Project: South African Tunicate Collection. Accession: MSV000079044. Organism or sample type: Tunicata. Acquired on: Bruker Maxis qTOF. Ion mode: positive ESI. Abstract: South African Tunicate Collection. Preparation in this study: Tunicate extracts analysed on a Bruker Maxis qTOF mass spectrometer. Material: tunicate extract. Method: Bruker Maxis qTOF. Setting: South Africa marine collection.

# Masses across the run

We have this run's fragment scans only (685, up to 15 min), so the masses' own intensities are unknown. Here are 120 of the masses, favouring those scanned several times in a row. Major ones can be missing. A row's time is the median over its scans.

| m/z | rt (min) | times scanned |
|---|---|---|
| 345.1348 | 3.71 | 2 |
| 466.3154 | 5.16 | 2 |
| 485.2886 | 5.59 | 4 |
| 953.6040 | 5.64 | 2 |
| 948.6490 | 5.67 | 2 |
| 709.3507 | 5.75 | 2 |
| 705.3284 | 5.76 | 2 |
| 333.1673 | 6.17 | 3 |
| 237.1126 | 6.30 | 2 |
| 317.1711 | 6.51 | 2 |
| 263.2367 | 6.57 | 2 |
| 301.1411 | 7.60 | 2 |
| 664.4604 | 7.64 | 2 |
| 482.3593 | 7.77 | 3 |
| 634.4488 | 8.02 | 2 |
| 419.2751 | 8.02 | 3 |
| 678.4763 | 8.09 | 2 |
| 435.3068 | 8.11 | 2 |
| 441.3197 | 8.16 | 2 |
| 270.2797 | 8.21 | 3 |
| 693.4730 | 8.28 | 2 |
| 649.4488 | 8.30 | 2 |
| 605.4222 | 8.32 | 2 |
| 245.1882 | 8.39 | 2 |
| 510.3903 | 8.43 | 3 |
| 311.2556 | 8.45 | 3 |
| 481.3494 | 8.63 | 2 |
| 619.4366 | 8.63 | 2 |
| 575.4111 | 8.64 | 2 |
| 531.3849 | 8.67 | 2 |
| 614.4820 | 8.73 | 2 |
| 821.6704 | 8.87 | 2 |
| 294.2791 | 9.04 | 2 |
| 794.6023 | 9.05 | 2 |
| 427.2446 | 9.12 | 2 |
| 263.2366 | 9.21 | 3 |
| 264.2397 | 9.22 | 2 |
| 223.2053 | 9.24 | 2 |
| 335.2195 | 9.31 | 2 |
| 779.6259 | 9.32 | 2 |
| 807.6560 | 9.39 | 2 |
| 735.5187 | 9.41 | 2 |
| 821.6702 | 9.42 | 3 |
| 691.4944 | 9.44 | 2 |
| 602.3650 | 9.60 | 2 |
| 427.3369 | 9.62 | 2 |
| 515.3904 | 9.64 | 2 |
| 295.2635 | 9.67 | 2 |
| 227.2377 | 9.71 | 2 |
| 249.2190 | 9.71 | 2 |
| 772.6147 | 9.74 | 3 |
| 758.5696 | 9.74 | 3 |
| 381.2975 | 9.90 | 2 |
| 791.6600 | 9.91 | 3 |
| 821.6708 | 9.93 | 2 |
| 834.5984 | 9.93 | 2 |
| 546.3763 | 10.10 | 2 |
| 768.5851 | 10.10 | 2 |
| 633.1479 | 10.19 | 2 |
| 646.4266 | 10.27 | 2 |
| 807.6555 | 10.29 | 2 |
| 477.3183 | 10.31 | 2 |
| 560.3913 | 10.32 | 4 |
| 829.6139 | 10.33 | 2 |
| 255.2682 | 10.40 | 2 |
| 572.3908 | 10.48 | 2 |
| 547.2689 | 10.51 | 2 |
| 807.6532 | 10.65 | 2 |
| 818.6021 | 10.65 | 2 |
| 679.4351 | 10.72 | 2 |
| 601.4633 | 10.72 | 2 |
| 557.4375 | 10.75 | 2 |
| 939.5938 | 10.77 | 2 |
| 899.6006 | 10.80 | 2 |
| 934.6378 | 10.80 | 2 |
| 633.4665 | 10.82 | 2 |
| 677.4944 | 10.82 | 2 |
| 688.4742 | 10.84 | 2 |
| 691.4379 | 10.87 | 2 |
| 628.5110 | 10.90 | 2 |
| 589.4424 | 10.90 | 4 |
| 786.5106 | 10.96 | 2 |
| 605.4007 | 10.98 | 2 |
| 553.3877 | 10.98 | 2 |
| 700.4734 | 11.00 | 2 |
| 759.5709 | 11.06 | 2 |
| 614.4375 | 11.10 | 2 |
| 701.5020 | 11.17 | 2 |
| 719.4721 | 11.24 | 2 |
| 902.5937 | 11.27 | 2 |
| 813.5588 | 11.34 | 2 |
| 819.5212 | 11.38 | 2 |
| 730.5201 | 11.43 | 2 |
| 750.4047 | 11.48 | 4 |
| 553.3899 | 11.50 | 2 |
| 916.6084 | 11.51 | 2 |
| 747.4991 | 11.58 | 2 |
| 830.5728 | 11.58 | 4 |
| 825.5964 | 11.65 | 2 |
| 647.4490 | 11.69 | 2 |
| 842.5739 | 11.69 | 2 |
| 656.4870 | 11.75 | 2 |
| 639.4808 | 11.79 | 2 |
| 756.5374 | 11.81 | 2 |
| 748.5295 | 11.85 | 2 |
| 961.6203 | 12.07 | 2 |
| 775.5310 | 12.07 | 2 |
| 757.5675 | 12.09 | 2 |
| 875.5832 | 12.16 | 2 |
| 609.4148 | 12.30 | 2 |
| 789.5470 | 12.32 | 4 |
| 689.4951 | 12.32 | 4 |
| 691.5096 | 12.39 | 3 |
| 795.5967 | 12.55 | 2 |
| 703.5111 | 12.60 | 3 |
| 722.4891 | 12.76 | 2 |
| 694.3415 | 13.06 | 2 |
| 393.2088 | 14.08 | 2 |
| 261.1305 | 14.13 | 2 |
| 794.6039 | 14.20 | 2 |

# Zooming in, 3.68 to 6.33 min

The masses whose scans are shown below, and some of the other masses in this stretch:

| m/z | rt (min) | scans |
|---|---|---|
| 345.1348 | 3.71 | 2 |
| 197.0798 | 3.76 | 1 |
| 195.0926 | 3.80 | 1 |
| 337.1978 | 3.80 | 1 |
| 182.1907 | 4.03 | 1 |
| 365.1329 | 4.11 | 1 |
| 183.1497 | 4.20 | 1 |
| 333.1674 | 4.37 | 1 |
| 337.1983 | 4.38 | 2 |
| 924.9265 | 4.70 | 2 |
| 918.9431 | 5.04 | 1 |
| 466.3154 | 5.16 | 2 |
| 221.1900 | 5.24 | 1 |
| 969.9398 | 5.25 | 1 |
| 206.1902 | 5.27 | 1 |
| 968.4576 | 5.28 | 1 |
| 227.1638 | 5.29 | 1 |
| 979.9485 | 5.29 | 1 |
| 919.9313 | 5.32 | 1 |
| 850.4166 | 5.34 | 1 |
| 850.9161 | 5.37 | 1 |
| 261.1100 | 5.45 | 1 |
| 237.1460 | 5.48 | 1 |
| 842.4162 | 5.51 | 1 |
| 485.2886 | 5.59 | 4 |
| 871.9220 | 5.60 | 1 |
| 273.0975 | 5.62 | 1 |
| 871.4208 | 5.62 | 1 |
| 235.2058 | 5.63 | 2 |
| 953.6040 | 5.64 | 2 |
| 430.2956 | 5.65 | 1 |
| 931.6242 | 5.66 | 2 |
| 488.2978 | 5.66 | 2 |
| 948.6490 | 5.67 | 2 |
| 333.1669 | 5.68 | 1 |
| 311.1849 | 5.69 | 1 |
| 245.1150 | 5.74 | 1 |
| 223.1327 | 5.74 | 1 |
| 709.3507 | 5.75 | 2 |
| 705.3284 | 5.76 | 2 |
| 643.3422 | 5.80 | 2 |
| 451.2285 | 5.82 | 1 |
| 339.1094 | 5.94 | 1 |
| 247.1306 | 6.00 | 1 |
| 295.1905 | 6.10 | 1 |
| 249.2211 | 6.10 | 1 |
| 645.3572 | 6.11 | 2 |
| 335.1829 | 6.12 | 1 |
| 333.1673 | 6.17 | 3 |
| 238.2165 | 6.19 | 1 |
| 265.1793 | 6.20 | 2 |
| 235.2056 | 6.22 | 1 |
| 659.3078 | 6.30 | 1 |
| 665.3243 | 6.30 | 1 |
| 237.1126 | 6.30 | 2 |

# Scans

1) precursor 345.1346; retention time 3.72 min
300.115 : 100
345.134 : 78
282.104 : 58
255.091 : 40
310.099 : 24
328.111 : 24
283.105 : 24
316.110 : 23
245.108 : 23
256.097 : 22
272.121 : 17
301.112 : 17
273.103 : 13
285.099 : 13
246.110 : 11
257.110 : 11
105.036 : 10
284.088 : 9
Ion C20H17N4O2+, likely [M+H]+ of C20H16N4O2; structure open. Estimated probability 0.90.
Peak formulas, by exact mass: 345.134 precursor; 328.111 C20H14N3O2+ (loss of NH3); 316.110 C19H14N3O2+ (loss of CH3N); 310.099 C20H12N3O+ (loss of H2O + NH3); 300.115 C19H14N3O+ (loss of CH3NO); 282.104 C19H12N3+ (loss of CH5NO2); 273.103 C18H13N2O+ (loss of C2H4N2O); 255.091 C18H11N2+ (loss of C2H6N2O2); 245.108 C17H13N2+

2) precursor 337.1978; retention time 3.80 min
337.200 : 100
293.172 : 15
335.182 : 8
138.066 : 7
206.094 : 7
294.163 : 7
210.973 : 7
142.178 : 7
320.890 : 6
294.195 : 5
[M+H]+ of C15H24N6O3, probably C1CN(c2nc(N3CCOCC3)nc(N3CCOCC3)n2)CCO1. Estimated probability 0.73.
Peak formulas, by exact mass: 337.200 precursor; 294.195 C14H24N5O2+ (loss of HNCO); 293.172 C13H21N6O2+ (loss of C2H4O); 138.066 C6H8N3O+
Possible structures for C15H24N6O3 [M+H]+ (probability): C1CN(c2nc(N3CCOCC3)nc(N3CCOCC3)n2)CCO1 (0.73); not listed (0.27)

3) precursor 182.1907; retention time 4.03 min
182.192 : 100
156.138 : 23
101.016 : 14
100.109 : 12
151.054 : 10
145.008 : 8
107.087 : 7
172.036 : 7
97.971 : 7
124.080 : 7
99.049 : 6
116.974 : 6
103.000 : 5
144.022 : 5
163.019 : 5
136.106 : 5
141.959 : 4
Ion formula probably C12H24N+. A better scan would help confirm this.

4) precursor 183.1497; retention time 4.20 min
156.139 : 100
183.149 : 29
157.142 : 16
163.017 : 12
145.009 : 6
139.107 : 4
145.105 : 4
Ion formula C10H19N2O+; adduct and structure open. A better scan would help confirm this. Estimated probability 0.95.
Peak formulas, by exact mass: 183.149 precursor; 156.139 C9H18NO+ (loss of HCN)

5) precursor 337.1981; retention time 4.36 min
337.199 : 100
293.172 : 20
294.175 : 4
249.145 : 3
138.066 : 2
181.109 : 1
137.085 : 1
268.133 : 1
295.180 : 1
[M+H]+ of C15H24N6O3, probably C1CN(c2nc(N3CCOCC3)nc(N3CCOCC3)n2)CCO1. Estimated probability 0.73. Likely class: Triazines.
Peak formulas, by exact mass: 337.199 precursor; 293.172 C13H21N6O2+ (loss of C2H4O); 249.145 C11H17N6O+ (loss of C4H8O2); 181.109 C8H13N4O+; 138.066 C6H8N3O+
Possible structures for C15H24N6O3 [M+H]+ (probability): C1CN(c2nc(N3CCOCC3)nc(N3CCOCC3)n2)CCO1 (0.73); 4-(3,5-dimorpholin-4-yl-1,2,4-triazin-6-yl)morpholine, C1CN(c2nnc(N3CCOCC3)c(N3CCOCC3)n2)CCO1 (0.04); not listed (0.23)

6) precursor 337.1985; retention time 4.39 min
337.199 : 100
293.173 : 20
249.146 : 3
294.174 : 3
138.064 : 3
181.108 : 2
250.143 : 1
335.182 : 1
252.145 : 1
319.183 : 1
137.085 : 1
[M+H]+ of C15H24N6O3, probably C1CN(c2nc(N3CCOCC3)nc(N3CCOCC3)n2)CCO1. Estimated probability 0.74.
Peak formulas, by exact mass: 337.199 precursor; 293.173 C13H21N6O2+ (loss of C2H4O); 249.146 C11H17N6O+ (loss of C4H8O2); 181.108 C8H13N4O+
Possible structures for C15H24N6O3 [M+H]+ (probability): C1CN(c2nc(N3CCOCC3)nc(N3CCOCC3)n2)CCO1 (0.74); 4-(3,5-dimorpholin-4-yl-1,2,4-triazin-6-yl)morpholine, C1CN(c2nnc(N3CCOCC3)c(N3CCOCC3)n2)CCO1 (0.04); not listed (0.22)

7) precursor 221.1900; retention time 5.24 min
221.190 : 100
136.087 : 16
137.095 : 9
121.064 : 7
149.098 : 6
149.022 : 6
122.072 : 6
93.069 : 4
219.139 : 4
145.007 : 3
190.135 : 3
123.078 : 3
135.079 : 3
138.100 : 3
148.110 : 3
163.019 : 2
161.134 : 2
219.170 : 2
Ion C15H25O+, likely [M+H]+ of C15H24O; structure open.

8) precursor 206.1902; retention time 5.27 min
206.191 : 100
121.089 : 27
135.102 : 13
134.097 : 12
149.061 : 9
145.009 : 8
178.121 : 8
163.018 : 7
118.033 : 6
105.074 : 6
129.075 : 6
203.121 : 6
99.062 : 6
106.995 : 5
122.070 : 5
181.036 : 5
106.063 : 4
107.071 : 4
Ion C14H24N+, likely [M+H]+ of C14H23N; structure open.

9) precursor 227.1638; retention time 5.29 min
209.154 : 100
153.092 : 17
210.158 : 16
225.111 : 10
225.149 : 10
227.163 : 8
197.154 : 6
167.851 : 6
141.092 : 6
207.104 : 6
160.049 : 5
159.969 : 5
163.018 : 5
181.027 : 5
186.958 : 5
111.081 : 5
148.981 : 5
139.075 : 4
Ion C13H23O3+, likely [M+H]+ of C13H22O3; structure open. Estimated probability 0.83.
Peak formulas, by exact mass: 227.163 precursor; 209.154 C13H21O2+ (loss of H2O); 197.154 C12H21O2+ (loss of CH2O); 153.092 C9H13O2+ (loss of C4H10O); 141.092 C8H13O2+ (loss of C5H10O); 139.075 C8H11O2+ (loss of C5H12O); 111.081 C7H11O+

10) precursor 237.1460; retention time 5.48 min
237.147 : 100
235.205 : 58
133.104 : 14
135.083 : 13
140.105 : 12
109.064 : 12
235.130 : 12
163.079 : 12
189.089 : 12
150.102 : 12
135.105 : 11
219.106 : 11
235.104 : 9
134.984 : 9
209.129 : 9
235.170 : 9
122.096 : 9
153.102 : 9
No confident formula. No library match.

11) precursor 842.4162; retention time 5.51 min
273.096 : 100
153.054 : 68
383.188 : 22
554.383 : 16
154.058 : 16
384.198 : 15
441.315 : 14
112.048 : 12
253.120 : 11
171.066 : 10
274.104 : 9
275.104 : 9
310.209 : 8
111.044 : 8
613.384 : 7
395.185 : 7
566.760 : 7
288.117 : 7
Ion formula probably C41H64NO17+. Estimated probability 0.65.
Peak formulas, by exact mass: 554.383 C34H52NO5+; 441.315 C32H41O+; 395.185 C24H27O5+; 384.198 C26H26NO2+; 273.096 C12H17O7+; 171.066 C8H11O4+; 153.054 C8H9O3+; 111.044 C6H7O2+

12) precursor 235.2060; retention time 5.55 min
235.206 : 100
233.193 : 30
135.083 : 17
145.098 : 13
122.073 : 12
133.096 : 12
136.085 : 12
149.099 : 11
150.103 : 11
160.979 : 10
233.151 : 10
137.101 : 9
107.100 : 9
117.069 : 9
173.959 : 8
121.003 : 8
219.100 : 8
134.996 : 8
Ion formula probably C16H27O+. A better scan would help confirm this.

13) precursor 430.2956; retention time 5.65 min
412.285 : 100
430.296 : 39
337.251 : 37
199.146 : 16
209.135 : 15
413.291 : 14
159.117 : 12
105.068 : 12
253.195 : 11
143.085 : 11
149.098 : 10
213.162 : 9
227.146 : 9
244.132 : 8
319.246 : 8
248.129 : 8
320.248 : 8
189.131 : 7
Ion formula C26H40NO4+; adduct and structure open. Estimated probability 0.99.
Peak formulas, by exact mass: 430.296 precursor; 412.285 C26H38NO3+ (loss of H2O); 337.251 C24H33O+ (loss of C2H7NO3); 253.195 C19H25+; 248.129 C14H18NO3+; 244.132 C15H18NO2+; 159.117 C12H15+; 149.098 C10H13O+; 143.085 C11H11+

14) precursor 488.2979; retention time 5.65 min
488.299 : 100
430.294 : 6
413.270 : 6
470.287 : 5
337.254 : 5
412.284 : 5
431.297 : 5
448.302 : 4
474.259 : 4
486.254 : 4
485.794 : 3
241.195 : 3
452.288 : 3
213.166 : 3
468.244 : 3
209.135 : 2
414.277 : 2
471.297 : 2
glycocholic acid, CC(CCC(=O)NCC(=O)O)C1CCC2C3C(O)CC4CC(O)CCC4(C)C3CC(O)C12C or a close isomer (C26H43NO6, [M+Na]+). Estimated probability 0.95. Likely class: Steroids and steroid derivatives.
Peak formulas, by exact mass: 488.299 precursor; 470.287 C26H41NNaO5+ (loss of H2O); 337.254 C24H33O+; 241.195 C18H25+; 209.135 C16H17+
Possible structures for C26H43NO6 [M+Na]+ (probability): glycocholic acid, CC(CCC(=O)NCC(=O)O)C1CCC2C3C(O)CC4CC(O)CCC4(C)C3CC(O)C12C (0.27); CC(CCC(=O)NCC(=O)O)C1CCC2C3(O)CCC4CC(O)CCC4(C)C3CC(O)C12C (0.08); glycohyocholic acid, CC(CCC(=O)NCC(=O)O)C1CCC2C3C(O)C(O)C4CC(O)CCC4(C)C3CCC12C (0.04); not listed (0.61)

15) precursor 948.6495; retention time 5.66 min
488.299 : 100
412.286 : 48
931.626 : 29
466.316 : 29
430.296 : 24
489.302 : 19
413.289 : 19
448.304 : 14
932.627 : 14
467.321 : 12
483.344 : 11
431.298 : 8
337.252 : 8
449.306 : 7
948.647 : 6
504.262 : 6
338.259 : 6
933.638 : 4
Appears at about the same time as scan 14, and the two masses fit one molecule, C26H43NO6, as [M+Na]+ there and [2M+NH4]+ here. [2M+NH4]+ of C26H43NO6; a weak lead is glycocholic acid, CC(CCC(=O)NCC(=O)O)C1CCC2C3C(O)CC4CC(O)CCC4(C)C3CC(O)C12C or something close to it. Another ion of the same compound would help confirm this. Estimated probability 0.55.
Peak formulas, by exact mass: 948.647 precursor; 931.626 C52H87N2O12+ (loss of NH3); 449.306 C30H41O3+; 430.296 C26H40NO4+; 412.286 C26H38NO3+; 338.259 C22H32N3+

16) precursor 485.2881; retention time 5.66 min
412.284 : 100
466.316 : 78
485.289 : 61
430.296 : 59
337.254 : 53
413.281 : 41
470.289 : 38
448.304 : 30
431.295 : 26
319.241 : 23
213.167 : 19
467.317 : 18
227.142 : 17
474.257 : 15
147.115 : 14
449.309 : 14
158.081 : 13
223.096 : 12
Ion formula probably C22H46O9P+. The call may need more than this one scan. Much of the strong signal is not assigned to this ion.

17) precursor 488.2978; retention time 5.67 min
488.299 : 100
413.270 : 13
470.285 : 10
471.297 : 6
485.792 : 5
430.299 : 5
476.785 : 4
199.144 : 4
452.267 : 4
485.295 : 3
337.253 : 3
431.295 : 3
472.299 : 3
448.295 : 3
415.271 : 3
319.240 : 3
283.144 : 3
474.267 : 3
[M+Na]+ of C26H43NO6; a weak lead is glycocholic acid, CC(CCC(=O)NCC(=O)O)C1CCC2C3C(O)CC4CC(O)CCC4(C)C3CC(O)C12C or something close to it.

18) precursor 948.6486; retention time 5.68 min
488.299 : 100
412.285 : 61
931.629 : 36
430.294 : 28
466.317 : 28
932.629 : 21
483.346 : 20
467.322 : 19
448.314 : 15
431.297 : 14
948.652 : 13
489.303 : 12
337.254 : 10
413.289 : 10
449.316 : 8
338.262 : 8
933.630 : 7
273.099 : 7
Comes out with scan 14, and together they fit one molecule, C26H43NO6, as [M+Na]+ there and [2M+NH4]+ here. [2M+NH4]+ of C26H43NO6; a weak lead is glycocholic acid, CC(CCC(=O)NCC(=O)O)C1CCC2C3C(O)CC4CC(O)CCC4(C)C3CC(O)C12C or something close to it. Another ion of the same compound would help confirm this. Estimated probability 0.55.
Peak formulas, by exact mass: 948.652 precursor; 932.629 C51H86N3O12+ (loss of CH4); 931.629 C52H87N2O12+ (loss of NH3); 467.322 C23H47O9+; 449.316 C29H41N2O2+; 431.297 C30H39O2+; 412.285 C26H38NO3+; 338.262 C22H32N3+; 337.254 C24H33O+; 273.099 C12H17O7+

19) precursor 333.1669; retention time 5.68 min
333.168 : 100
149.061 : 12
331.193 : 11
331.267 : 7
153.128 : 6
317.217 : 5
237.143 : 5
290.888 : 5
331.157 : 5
Ion formula probably C17H26NaO5+. Another ion of the same compound would help confirm this.

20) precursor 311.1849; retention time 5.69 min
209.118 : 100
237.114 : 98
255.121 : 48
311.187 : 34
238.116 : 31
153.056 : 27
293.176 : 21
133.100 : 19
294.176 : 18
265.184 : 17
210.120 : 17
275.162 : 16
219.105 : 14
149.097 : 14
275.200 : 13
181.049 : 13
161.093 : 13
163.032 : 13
Ion C17H27O5+, likely [M+H]+ of C17H26O5; structure open. Estimated probability 0.71.
Peak formulas, by exact mass: 311.187 precursor; 293.176 C17H25O4+ (loss of H2O); 255.121 C13H19O5+ (loss of C4H8); 237.114 C13H17O4+ (loss of C4H10O); 209.118 C12H17O3+; 181.049 C9H9O4+; 153.056 C8H9O3+; 149.097 C10H13O+

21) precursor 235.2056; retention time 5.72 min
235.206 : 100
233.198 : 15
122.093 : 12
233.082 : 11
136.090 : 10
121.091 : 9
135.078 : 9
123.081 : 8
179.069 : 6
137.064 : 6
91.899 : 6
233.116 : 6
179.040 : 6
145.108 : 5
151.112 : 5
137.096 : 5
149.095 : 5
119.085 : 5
Ion formula probably C16H27O+. A better scan would help confirm this.

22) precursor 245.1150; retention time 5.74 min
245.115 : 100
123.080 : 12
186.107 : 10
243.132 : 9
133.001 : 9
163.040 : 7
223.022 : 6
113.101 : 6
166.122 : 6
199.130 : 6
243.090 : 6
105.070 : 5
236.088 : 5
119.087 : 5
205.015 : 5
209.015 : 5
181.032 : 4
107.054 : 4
Ion C13H18NaO3+, likely [M+Na]+ of C13H18O3; structure open.

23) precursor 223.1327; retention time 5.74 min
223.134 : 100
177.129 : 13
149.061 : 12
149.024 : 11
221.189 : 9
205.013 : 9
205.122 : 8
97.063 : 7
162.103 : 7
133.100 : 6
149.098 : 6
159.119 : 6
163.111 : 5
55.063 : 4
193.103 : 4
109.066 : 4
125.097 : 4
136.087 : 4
Elutes with scan 22, and the two masses fit one molecule, C13H18O3, as [M+Na]+ there and [M+H]+ here. That would make the ion C13H19O3+.

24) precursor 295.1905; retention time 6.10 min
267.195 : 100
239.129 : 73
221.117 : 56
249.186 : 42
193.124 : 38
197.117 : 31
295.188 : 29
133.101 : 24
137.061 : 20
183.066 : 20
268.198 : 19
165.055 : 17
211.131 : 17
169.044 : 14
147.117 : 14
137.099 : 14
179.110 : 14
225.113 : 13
Ion formula C17H27O4+; adduct and structure open. Estimated probability 0.99.
Peak formulas, by exact mass: 295.188 precursor; 267.195 C16H27O3+ (loss of CO); 249.186 C16H25O2+ (loss of CH2O2); 239.129 C13H19O4+ (loss of C4H8); 225.113 C12H17O4+ (loss of C5H10); 221.117 C13H17O3+ (loss of C4H10O); 197.117 C11H17O3+ (loss of C6H10O); 193.124 C12H17O2+; 183.066 C9H11O4+; 165.055 C9H9O3+; 147.117 C11H15+; 137.061 C8H9O2+; 133.101 C10H13+

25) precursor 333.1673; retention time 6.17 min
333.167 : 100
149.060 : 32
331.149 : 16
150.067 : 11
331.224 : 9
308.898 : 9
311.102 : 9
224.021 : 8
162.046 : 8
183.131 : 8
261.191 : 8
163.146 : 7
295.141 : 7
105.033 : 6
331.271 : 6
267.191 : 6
Ion formula probably C17H26NaO5+.

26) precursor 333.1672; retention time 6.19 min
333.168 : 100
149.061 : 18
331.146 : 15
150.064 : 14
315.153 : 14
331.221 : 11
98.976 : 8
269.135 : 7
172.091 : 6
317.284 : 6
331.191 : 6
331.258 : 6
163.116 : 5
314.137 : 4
Ion formula probably C17H26NaO5+. Another ion of the same compound would help confirm this.

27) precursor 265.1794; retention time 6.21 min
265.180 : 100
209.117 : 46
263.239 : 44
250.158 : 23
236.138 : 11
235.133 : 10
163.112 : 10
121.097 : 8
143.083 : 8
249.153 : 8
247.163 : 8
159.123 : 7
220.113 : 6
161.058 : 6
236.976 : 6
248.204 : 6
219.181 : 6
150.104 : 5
Ion formula probably C16H25O3+.

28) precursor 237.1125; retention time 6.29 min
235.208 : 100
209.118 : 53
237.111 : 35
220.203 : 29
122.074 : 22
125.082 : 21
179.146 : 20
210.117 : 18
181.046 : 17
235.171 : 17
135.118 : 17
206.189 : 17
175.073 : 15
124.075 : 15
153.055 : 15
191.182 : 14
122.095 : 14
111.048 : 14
Ion formula probably C13H17O4+. Much of the strong signal is not assigned to this ion.

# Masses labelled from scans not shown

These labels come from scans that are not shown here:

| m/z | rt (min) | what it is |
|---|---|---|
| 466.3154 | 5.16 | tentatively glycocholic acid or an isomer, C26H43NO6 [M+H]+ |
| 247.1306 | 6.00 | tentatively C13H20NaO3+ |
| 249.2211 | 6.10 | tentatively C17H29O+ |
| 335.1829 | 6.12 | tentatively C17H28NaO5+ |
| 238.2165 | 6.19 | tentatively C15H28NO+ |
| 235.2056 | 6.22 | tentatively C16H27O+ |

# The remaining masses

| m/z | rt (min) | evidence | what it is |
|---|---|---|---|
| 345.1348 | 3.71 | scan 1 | probably C20H16N4O2 [M+H]+ |
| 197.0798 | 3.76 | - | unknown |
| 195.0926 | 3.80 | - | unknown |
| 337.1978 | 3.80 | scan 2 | likely C1CN(c2nc(N3CCOCC3)nc(N3CCOCC3)n2)CCO1, C15H24N6O3 [M+H]+, usually a lab contaminant |
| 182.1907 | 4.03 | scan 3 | tentatively C12H24N+ |
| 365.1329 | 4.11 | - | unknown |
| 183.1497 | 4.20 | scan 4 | probably C10H19N2O+ |
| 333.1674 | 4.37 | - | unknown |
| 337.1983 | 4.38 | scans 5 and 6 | likely C1CN(c2nc(N3CCOCC3)nc(N3CCOCC3)n2)CCO1, C15H24N6O3 [M+H]+, usually a lab contaminant |
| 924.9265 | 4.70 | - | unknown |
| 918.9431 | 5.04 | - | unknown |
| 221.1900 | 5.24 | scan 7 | probably C15H24O [M+H]+ |
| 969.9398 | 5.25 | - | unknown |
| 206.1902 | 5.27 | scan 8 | probably C14H23N [M+H]+ |
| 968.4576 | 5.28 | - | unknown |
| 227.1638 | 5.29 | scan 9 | probably C13H22O3 [M+H]+ |
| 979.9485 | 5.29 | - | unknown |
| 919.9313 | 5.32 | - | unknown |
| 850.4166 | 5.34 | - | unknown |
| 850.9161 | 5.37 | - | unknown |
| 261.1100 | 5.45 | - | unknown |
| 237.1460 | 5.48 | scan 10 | unknown |
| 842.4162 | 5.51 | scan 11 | tentatively C41H64NO17+ |
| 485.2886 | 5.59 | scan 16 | tentatively C22H46O9P+ (the spectrum may be mixed) |
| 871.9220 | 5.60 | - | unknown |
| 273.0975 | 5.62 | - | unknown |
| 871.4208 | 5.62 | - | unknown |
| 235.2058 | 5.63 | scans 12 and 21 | tentatively C16H27O+ |
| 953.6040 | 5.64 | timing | probably [2M+Na]+ of the molecule that gives 488.2978 (glycocholic acid or an isomer) |
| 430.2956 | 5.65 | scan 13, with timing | probably [M+H-2H2O]+ of the molecule that gives 488.2978 (glycocholic acid or an isomer) |
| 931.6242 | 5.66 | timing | probably [2M+H]+ of the molecule that gives 488.2978 (glycocholic acid or an isomer) |
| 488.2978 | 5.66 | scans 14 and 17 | glycocholic acid or an isomer, C26H43NO6 [M+Na]+ |
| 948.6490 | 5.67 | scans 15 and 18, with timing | probably [2M+NH4]+ of the molecule that gives 488.2978 (glycocholic acid or an isomer) |
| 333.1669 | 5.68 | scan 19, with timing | probably [M+Na]+ of the molecule that gives 311.1849 (C17H26O5) |
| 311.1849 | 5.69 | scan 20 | probably C17H26O5 [M+H]+ |
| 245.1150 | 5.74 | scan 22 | probably C13H18O3 [M+Na]+ |
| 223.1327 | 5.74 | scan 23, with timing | probably [M+H]+ of the molecule that gives 245.1150 (C13H18O3) |
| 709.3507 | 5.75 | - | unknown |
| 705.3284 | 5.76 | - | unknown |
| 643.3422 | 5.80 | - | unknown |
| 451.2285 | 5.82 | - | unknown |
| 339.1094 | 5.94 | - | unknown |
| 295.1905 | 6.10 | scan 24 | C17H27O4+ |
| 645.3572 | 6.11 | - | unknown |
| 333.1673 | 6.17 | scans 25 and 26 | tentatively C17H26NaO5+ |
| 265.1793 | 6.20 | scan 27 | tentatively C16H25O3+ |
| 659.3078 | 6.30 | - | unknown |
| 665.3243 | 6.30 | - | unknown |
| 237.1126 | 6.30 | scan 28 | tentatively C13H17O4+ (the spectrum may be mixed) |

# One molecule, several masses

- At 5.66 min, 5 masses probably come from one molecule, glycocholic acid or an isomer (C26H43NO6): 488.2978 [M+Na]+, 430.2956 [M+H-2H2O]+, 931.6242 [2M+H]+, 953.6040 [2M+Na]+ and 948.6490 [2M+NH4]+.
- At 5.69 min, 2 masses probably come from one molecule, C17H26O5: 311.1849 [M+H]+ and 333.1669 [M+Na]+.
- At 5.74 min, 2 masses probably come from one molecule, C13H18O3: 245.1150 [M+Na]+ and 223.1327 [M+H]+.